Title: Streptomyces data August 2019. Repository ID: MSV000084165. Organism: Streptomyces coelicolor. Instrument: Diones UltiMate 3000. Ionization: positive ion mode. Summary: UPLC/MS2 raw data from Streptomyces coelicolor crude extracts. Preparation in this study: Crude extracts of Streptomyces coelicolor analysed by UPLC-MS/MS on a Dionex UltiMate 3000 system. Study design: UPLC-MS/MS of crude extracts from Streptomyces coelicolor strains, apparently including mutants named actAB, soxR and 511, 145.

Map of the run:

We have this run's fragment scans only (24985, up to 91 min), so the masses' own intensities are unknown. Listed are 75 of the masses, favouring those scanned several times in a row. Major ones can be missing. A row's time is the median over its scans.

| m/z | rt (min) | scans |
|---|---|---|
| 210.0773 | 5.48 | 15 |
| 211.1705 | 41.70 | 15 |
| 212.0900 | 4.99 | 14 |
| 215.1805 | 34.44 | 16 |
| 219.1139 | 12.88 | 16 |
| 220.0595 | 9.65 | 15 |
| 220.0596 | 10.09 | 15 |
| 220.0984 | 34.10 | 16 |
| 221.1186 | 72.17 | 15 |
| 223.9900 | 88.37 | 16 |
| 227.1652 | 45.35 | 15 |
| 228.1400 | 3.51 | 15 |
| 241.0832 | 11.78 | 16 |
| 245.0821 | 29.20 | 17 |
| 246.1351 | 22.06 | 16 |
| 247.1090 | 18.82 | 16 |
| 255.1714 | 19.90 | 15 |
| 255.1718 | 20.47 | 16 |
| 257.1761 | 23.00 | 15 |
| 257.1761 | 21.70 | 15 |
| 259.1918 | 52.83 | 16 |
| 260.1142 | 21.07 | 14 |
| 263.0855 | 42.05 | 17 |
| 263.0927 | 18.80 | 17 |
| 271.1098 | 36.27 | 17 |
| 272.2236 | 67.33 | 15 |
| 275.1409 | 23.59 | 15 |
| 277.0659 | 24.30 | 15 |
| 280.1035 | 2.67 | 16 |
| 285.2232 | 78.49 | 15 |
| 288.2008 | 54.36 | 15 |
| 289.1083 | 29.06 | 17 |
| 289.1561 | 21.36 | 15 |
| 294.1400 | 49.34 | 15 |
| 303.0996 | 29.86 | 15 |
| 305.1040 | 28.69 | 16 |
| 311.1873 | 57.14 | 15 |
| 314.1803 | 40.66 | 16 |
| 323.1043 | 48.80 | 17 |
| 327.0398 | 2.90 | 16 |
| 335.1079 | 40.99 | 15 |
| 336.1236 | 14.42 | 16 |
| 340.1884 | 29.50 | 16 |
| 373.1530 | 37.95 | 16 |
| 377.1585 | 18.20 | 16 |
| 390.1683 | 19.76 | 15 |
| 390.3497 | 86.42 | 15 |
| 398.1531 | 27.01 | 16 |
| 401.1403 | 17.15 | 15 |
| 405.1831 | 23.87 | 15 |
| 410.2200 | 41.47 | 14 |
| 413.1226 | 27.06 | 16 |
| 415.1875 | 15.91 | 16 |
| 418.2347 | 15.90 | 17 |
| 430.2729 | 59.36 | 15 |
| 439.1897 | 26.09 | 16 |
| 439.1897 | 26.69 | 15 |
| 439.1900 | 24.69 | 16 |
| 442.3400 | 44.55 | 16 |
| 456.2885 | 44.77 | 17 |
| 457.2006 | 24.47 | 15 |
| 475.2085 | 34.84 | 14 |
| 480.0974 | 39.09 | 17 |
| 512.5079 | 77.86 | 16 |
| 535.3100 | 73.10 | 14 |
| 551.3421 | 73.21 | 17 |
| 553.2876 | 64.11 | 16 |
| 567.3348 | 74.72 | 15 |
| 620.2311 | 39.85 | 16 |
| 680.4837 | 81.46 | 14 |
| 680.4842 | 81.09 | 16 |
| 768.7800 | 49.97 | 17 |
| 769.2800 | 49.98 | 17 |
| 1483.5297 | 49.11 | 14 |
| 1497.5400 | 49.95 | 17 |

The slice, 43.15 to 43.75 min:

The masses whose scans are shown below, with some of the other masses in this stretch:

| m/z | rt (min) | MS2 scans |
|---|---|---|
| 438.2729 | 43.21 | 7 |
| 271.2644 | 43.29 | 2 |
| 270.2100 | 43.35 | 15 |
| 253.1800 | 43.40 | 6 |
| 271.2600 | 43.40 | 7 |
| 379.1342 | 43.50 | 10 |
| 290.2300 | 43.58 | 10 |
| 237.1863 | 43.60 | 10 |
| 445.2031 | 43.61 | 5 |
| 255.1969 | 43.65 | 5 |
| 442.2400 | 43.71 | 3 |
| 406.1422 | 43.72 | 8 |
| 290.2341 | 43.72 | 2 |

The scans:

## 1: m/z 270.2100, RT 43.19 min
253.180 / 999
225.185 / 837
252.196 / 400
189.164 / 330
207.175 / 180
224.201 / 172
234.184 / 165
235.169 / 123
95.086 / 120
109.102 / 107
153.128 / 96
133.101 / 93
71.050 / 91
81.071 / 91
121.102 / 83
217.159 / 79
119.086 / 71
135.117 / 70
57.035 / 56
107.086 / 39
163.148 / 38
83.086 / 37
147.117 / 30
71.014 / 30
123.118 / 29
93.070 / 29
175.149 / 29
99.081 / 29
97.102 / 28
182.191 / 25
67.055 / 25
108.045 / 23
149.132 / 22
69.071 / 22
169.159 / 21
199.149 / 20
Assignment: Tentative composition C15H28NO3+. Estimated probability 0.80.
Fragment ions:
- 57.035 C3H5O+
- 71.050 C4H7O+ loss of C11H21NO2
- 81.071 C6H9+ loss of C9H19NO3
- 95.086 C7H11+ loss of C8H17NO3
- 109.102 C8H13+ loss of C7H15NO3
- 119.086 C9H11+
- 121.102 C9H13+ loss of C6H15NO3
- 133.101 C10H13+
- 135.117 C10H15+ loss of C5H13NO3
- 153.128 C10H17O+ loss of C5H11NO2
- 189.164 C14H21+
- 207.175 C14H23O+ loss of CH5NO2
- 217.159 C15H21O+ loss of 2 H2O + NH3
- 224.201 C14H26NO+ loss of CH2O2
- 225.185 C14H25O2+ loss of CH3NO
- 235.169 C15H23O2+ loss of H2O + NH3
- 252.196 C15H26NO2+ loss of H2O
- 253.180 C15H25O3+ loss of NH3

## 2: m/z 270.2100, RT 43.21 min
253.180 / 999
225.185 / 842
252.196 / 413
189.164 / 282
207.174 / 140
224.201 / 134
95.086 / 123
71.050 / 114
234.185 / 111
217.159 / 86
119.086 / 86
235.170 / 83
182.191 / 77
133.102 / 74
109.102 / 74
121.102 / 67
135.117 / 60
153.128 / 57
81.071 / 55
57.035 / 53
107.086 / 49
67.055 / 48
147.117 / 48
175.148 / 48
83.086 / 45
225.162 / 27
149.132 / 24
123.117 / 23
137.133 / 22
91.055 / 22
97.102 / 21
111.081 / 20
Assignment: Tentative composition C15H28NO3+. Estimated probability 0.80.
Fragment ions:
- 57.035 C3H5O+
- 67.055 C5H7+
- 71.050 C4H7O+ loss of C11H21NO2
- 81.071 C6H9+ loss of C9H19NO3
- 83.086 C6H11+ loss of C9H17NO3
- 95.086 C7H11+ loss of C8H17NO3
- 107.086 C8H11+ loss of C7H17NO3
- 109.102 C8H13+ loss of C7H15NO3
- 119.086 C9H11+
- 121.102 C9H13+ loss of C6H15NO3
- 133.102 C10H13+
- 135.117 C10H15+ loss of C5H13NO3
- 147.117 C11H15+
- 153.128 C10H17O+ loss of C5H11NO2
- 175.148 C13H19+
- 182.191 C12H24N+ loss of C3H4O3
- 189.164 C14H21+
- 207.174 C14H23O+ loss of CH5NO2
- 217.159 C15H21O+ loss of 2 H2O + NH3
- 224.201 C14H26NO+ loss of CH2O2
- 225.185 C14H25O2+ loss of CH3NO
- 234.185 C15H24NO+ loss of 2 H2O
- 235.170 C15H23O2+ loss of H2O + NH3
- 252.196 C15H26NO2+ loss of H2O
- 253.180 C15H25O3+ loss of NH3

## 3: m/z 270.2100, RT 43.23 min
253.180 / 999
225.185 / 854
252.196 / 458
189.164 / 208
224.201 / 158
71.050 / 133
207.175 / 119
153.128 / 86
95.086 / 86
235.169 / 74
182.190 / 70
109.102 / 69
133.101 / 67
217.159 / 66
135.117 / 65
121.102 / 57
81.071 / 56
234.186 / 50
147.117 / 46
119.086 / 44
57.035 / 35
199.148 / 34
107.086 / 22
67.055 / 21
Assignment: Tentative composition C15H28NO3+. Estimated probability 0.80.
Fragment ions:
- 71.050 C4H7O+ loss of C11H21NO2
- 81.071 C6H9+ loss of C9H19NO3
- 95.086 C7H11+ loss of C8H17NO3
- 109.102 C8H13+ loss of C7H15NO3
- 119.086 C9H11+
- 121.102 C9H13+ loss of C6H15NO3
- 133.101 C10H13+
- 135.117 C10H15+ loss of C5H13NO3
- 147.117 C11H15+
- 153.128 C10H17O+ loss of C5H11NO2
- 182.190 C12H24N+ loss of C3H4O3
- 189.164 C14H21+
- 207.175 C14H23O+ loss of CH5NO2
- 217.159 C15H21O+ loss of 2 H2O + NH3
- 224.201 C14H26NO+ loss of CH2O2
- 225.185 C14H25O2+ loss of CH3NO
- 234.186 C15H24NO+ loss of 2 H2O
- 235.169 C15H23O2+ loss of H2O + NH3
- 252.196 C15H26NO2+ loss of H2O
- 253.180 C15H25O3+ loss of NH3

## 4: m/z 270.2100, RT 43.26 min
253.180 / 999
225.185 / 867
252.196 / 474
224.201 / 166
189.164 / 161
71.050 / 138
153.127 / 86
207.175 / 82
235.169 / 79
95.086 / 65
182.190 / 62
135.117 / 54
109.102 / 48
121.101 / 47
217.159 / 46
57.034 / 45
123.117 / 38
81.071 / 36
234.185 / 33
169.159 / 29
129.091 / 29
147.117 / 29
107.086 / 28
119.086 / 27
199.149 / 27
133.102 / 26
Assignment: Tentative composition C15H28NO3+. Estimated probability 0.80.
Fragment ions:
- 57.034 C3H5O+
- 71.050 C4H7O+ loss of C11H21NO2
- 95.086 C7H11+ loss of C8H17NO3
- 109.102 C8H13+ loss of C7H15NO3
- 121.101 C9H13+ loss of C6H15NO3
- 135.117 C10H15+ loss of C5H13NO3
- 153.127 C10H17O+ loss of C5H11NO2
- 182.190 C12H24N+ loss of C3H4O3
- 189.164 C14H21+
- 207.175 C14H23O+ loss of CH5NO2
- 217.159 C15H21O+ loss of 2 H2O + NH3
- 224.201 C14H26NO+ loss of CH2O2
- 225.185 C14H25O2+ loss of CH3NO
- 235.169 C15H23O2+ loss of H2O + NH3
- 252.196 C15H26NO2+ loss of H2O
- 253.180 C15H25O3+ loss of NH3

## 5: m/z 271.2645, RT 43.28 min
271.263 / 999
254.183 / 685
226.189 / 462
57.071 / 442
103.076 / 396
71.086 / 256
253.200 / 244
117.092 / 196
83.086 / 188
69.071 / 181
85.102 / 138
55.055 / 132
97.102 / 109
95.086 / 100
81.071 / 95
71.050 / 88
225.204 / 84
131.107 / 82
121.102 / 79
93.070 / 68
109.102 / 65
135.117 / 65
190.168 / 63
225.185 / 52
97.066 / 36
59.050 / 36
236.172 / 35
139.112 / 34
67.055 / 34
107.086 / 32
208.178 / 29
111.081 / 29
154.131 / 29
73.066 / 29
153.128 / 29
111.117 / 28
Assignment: Ion C17H35O2+, likely [M+H]+ of C17H34O2; structure open. Estimated probability 0.99. Class: Fatty Acyls.
Fragment ions:
- 55.055 C4H7+
- 57.071 C4H9+
- 59.050 C3H7O+
- 67.055 C5H7+
- 69.071 C5H9+
- 71.050 C4H7O+
- 71.086 C5H11+
- 73.066 C4H9O+ loss of C13H26O
- 81.071 C6H9+
- 83.086 C6H11+ loss of C11H24O2
- 85.102 C6H13+ loss of C11H22O2
- 93.070 C7H9+
- 95.086 C7H11+
- 97.066 C6H9O+
- 97.102 C7H13+ loss of C10H22O2
- 103.076 C5H11O2+ loss of C12H24
- 107.086 C8H11+
- 109.102 C8H13+
- 111.081 C7H11O+
- 111.117 C8H15+ loss of C9H20O2
- 117.092 C6H13O2+ loss of C11H22
- 121.102 C9H13+
- 131.107 C7H15O2+ loss of C10H20
- 135.117 C10H15+
- 139.112 C9H15O+
- 271.263 C17H35O2+ precursor

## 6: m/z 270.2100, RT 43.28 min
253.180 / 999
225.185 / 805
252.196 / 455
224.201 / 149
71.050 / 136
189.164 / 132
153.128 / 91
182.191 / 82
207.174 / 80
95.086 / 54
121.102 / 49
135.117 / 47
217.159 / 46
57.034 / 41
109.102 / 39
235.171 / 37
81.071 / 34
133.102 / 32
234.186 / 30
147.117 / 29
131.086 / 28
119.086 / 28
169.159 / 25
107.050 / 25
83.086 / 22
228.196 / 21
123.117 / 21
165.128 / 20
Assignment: Tentative composition C15H28NO3+. Estimated probability 0.80.
Fragment ions:
- 57.034 C3H5O+
- 71.050 C4H7O+ loss of C11H21NO2
- 95.086 C7H11+ loss of C8H17NO3
- 121.102 C9H13+ loss of C6H15NO3
- 135.117 C10H15+ loss of C5H13NO3
- 153.128 C10H17O+ loss of C5H11NO2
- 182.191 C12H24N+ loss of C3H4O3
- 189.164 C14H21+
- 207.174 C14H23O+ loss of CH5NO2
- 217.159 C15H21O+ loss of 2 H2O + NH3
- 224.201 C14H26NO+ loss of CH2O2
- 225.185 C14H25O2+ loss of CH3NO
- 252.196 C15H26NO2+ loss of H2O
- 253.180 C15H25O3+ loss of NH3

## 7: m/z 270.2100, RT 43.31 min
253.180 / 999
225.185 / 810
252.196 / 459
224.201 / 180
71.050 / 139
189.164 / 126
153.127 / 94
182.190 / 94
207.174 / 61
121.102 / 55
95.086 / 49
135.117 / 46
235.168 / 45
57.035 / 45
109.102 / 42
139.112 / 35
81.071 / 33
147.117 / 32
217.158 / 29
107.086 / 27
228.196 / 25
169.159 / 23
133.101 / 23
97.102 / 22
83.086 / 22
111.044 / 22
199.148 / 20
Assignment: Tentative composition C15H28NO3+. Estimated probability 0.80.
Fragment ions:
- 57.035 C3H5O+
- 71.050 C4H7O+ loss of C11H21NO2
- 95.086 C7H11+ loss of C8H17NO3
- 109.102 C8H13+ loss of C7H15NO3
- 121.102 C9H13+ loss of C6H15NO3
- 135.117 C10H15+ loss of C5H13NO3
- 153.127 C10H17O+ loss of C5H11NO2
- 182.190 C12H24N+ loss of C3H4O3
- 189.164 C14H21+
- 207.174 C14H23O+ loss of CH5NO2
- 224.201 C14H26NO+ loss of CH2O2
- 225.185 C14H25O2+ loss of CH3NO
- 252.196 C15H26NO2+ loss of H2O
- 253.180 C15H25O3+ loss of NH3

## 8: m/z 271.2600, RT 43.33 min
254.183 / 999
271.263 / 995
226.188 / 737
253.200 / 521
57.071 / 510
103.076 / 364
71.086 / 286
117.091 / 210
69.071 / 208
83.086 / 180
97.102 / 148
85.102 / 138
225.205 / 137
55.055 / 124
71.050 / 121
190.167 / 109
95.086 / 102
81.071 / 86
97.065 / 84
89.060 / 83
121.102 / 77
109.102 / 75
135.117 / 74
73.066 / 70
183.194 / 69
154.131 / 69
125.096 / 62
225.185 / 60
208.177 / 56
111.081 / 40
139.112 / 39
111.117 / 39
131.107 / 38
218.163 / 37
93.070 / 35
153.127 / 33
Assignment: By mass alone: 71.086 C5H11+, 71.050 C4H7O+, 69.071 C5H9+, 55.055 C4H7+. No formula scored well. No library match.

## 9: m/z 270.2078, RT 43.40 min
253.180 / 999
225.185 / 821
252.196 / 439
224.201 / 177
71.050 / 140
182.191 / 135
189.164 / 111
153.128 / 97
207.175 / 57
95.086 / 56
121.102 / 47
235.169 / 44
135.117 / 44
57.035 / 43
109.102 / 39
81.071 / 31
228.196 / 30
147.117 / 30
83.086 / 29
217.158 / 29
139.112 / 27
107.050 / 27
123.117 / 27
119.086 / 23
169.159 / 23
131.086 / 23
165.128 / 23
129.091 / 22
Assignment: Composition C15H28NO3+; not identified further. Estimated probability 1.00.
Fragment ions:
- 57.035 C3H5O+
- 71.050 C4H7O+ loss of C11H21NO2
- 95.086 C7H11+ loss of C8H17NO3
- 121.102 C9H13+ loss of C6H15NO3
- 135.117 C10H15+ loss of C5H13NO3
- 153.128 C10H17O+ loss of C5H11NO2
- 182.191 C12H24N+ loss of C3H4O3
- 189.164 C14H21+
- 207.175 C14H23O+ loss of CH5NO2
- 224.201 C14H26NO+ loss of CH2O2
- 225.185 C14H25O2+ loss of CH3NO
- 235.169 C15H23O2+ loss of H2O + NH3
- 252.196 C15H26NO2+ loss of H2O
- 253.180 C15H25O3+ loss of NH3

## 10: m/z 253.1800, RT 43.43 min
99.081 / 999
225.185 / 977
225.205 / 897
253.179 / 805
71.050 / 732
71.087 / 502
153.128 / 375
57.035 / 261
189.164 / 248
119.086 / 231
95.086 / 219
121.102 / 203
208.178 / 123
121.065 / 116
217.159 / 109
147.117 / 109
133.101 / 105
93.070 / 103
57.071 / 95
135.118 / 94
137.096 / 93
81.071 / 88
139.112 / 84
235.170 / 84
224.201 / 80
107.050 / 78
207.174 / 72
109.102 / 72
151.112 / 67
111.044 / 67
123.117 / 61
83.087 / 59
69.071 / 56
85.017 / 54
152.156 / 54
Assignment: Composition C15H25O3+; not identified further. Estimated probability 1.00.
Fragment ions:
- 57.035 C3H5O+ loss of C12H20O2
- 57.071 C4H9+ loss of C11H16O3
- 69.071 C5H9+ loss of C10H16O3
- 71.050 C4H7O+ loss of C11H18O2
- 71.087 C5H11+ loss of C10H14O3
- 81.071 C6H9+ loss of C9H16O3
- 83.087 C6H11+ loss of C9H14O3
- 93.070 C7H9+ loss of C8H16O3
- 95.086 C7H11+ loss of C8H14O3
- 99.081 C6H11O+ loss of C9H14O2
- 107.050 C7H7O+ loss of C8H18O2
- 109.102 C8H13+ loss of C7H12O3
- 111.044 C6H7O2+ loss of C9H18O
- 119.086 C9H11+ loss of C6H14O3
- 121.065 C8H9O+ loss of C7H16O2
- 121.102 C9H13+ loss of C6H12O3
- 123.117 C9H15+ loss of C6H10O3
- 133.101 C10H13+ loss of C5H12O3
- 135.118 C10H15+ loss of C5H10O3
- 137.096 C9H13O+ loss of C6H12O2
- 139.112 C9H15O+ loss of C6H10O2
- 147.117 C11H15+ loss of C4H10O3
- 151.112 C10H15O+ loss of C5H10O2
- 153.128 C10H17O+ loss of C5H8O2
- 189.164 C14H21+ loss of CH2O2 + H2O
- 207.174 C14H23O+ loss of CH2O2
- 217.159 C15H21O+ loss of 2 H2O
- 225.185 C14H25O2+ loss of CO
- 235.170 C15H23O2+ loss of H2O
- 253.179 C15H25O3+ precursor

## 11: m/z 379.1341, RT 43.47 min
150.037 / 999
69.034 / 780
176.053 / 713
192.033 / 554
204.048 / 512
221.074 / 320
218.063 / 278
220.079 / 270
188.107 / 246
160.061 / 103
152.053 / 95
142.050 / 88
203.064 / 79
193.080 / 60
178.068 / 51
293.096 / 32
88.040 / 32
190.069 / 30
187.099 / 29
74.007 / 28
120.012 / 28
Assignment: Tentative composition C18H23N2O5S+. Estimated probability 0.64.
Fragment ions:
- 69.034 C4H5O+
- 142.050 C6H8NO3+
- 150.037 C8H8NS+
- 152.053 C8H10NS+
- 160.061 C6H10NO4+
- 176.053 C10H10NS+
- 178.068 C10H12NS+
- 188.107 C12H14NO+ loss of C6H9NO4S
- 192.033 C6H10NO4S+ loss of C12H13NO
- 193.080 C10H13N2S+ loss of C8H10O5
- 203.064 C11H11N2S+ loss of C7H12O5
- 204.048 C11H10NOS+ loss of C7H13NO4
- 218.063 C12H12NOS+ loss of C6H11NO4
- 220.079 C12H14NOS+ loss of C6H9NO4
- 221.074 C11H13N2OS+ loss of C7H10O4

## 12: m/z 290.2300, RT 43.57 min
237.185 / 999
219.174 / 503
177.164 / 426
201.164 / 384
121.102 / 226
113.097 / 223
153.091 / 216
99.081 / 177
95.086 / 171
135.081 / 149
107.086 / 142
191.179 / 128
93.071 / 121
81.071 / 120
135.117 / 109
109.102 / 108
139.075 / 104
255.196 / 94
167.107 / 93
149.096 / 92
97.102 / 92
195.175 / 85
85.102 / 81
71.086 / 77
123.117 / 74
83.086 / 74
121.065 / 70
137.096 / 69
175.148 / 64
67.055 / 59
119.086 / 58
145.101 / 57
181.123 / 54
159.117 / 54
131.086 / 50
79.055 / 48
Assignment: By mass alone: 85.102 C6H13+, 83.086 C6H11+, 81.071 C6H9+, 71.086 C5H11+, 67.055 C5H7+. No formula scored well. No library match.

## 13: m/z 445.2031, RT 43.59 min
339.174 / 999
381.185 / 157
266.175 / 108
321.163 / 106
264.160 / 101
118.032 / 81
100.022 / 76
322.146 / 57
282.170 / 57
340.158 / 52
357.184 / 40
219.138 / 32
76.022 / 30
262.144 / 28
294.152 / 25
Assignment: Tentative composition C20H33N2O7S+. Estimated probability 0.53.
Fragment ions:
- 100.022 C4H6NS+
- 118.032 C4H8NOS+
- 264.160 C15H22NO3+ loss of C5H11NO4S
- 266.175 C15H24NO3+ loss of C5H9NO4S
- 282.170 C15H24NO4+ loss of C5H9NO3S
- 321.163 C17H25N2O2S+ loss of C3H8O5
- 339.174 C17H27N2O3S+ loss of C3H6O4
- 340.158 C17H26NO4S+ loss of C3H7NO3
- 381.185 C19H29N2O4S+ loss of CH2O2 + H2O

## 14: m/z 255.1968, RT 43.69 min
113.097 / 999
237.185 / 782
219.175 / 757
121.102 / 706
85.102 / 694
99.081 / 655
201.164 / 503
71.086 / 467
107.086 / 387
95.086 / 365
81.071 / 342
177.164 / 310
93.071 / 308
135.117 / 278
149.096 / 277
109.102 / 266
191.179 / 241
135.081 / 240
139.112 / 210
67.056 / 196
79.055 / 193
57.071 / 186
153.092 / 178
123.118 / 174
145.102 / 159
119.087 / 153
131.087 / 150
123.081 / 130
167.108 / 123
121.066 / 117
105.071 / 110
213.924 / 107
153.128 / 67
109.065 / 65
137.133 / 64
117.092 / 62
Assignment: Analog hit: FA 18:1;O2 | [M+H-H2O]+ | delta -42.0470 | -C3H6. Ion formula C15H27O3+. The link is tentative.
Fragment ions:
- 71.086 C5H11+ loss of C10H16O3
- 79.055 C6H7+ loss of C9H20O3
- 81.071 C6H9+ loss of C9H18O3
- 85.102 C6H13+ loss of C9H14O3
- 93.071 C7H9+ loss of C8H18O3
- 95.086 C7H11+ loss of C8H16O3
- 99.081 C6H11O+ loss of C9H16O2
- 105.071 C8H9+
- 107.086 C8H11+ loss of C7H16O3
- 109.065 C7H9O+ loss of C8H18O2
- 109.102 C8H13+ loss of C7H14O3
- 113.097 C7H13O+ loss of C8H14O2
- 119.087 C9H11+
- 121.066 C8H9O+
- 121.102 C9H13+ loss of C6H14O3
- 123.081 C8H11O+ loss of C7H16O2
- 123.118 C9H15+ loss of C6H12O3
- 131.087 C10H11+
- 135.117 C10H15+ loss of C5H12O3
- 137.133 C10H17+ loss of C5H10O3
- 139.112 C9H15O+ loss of C6H12O2
- 153.128 C10H17O+ loss of C5H10O2
- 201.164 C15H21+ loss of 3 H2O
- 219.175 C15H23O+ loss of 2 H2O
- 237.185 C15H25O2+ loss of H2O

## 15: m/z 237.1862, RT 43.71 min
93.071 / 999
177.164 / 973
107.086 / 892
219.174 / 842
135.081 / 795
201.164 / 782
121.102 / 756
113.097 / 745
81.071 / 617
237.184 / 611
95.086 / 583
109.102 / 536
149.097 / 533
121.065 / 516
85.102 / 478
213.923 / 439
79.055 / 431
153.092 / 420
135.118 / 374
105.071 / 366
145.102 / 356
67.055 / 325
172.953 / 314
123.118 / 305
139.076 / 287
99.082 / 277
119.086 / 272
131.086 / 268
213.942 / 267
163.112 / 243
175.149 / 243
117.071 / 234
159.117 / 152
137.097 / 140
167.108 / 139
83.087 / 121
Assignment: Composition C15H25O2+; not identified further. Estimated probability 1.00.
Fragment ions:
- 79.055 C6H7+ loss of C9H18O2
- 81.071 C6H9+ loss of C9H16O2
- 83.087 C6H11+ loss of C9H14O2
- 85.102 C6H13+ loss of C9H12O2
- 93.071 C7H9+ loss of C8H16O2
- 95.086 C7H11+ loss of C8H14O2
- 99.082 C6H11O+ loss of C9H14O
- 105.071 C8H9+ loss of C7H16O2
- 107.086 C8H11+ loss of C7H14O2
- 109.102 C8H13+ loss of C7H12O2
- 113.097 C7H13O+ loss of C8H12O
- 117.071 C9H9+
- 119.086 C9H11+ loss of C6H14O2
- 121.065 C8H9O+ loss of C7H16O
- 121.102 C9H13+ loss of C6H12O2
- 123.118 C9H15+ loss of C6H10O2
- 135.081 C9H11O+ loss of C6H14O
- 135.118 C10H15+ loss of C5H10O2
- 137.097 C9H13O+ loss of C6H12O
- 139.076 C8H11O2+ loss of C7H14
- 149.097 C10H13O+ loss of C5H12O
- 153.092 C9H13O2+ loss of C6H12
- 159.117 C12H15+
- 163.112 C11H15O+ loss of C4H10O
- 167.108 C10H15O2+ loss of C5H10
- 175.149 C13H19+ loss of C2H6O2
- 177.164 C13H21+ loss of C2H4O2
- 201.164 C15H21+ loss of 2 H2O
- 219.174 C15H23O+ loss of H2O
- 237.184 C15H25O2+ precursor

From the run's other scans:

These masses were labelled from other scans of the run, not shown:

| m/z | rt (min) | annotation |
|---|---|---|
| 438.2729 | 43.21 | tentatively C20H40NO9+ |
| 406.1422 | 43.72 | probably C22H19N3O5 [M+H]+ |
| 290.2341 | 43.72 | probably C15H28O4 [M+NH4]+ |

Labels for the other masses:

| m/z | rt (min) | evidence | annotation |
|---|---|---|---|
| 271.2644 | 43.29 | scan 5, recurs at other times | probably C17H34O2 [M+H]+ (perhaps background, or a peak's tail) |
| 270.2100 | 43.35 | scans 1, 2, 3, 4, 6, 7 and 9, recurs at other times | tentatively C15H28NO3+ (perhaps background, or a peak's tail) |
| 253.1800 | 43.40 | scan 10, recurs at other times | C15H25O3+ (perhaps background, or a peak's tail) |
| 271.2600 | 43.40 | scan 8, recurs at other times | unassigned (perhaps background, or a peak's tail) |
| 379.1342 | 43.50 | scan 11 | tentatively C18H23N2O5S+ |
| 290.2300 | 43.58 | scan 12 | unassigned |
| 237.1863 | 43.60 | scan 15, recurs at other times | C15H25O2+ (perhaps background, or a peak's tail) |
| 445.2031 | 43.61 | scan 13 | tentatively C20H33N2O7S+ |
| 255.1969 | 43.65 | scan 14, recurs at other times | C15H27O3+ (perhaps background, or a peak's tail) |
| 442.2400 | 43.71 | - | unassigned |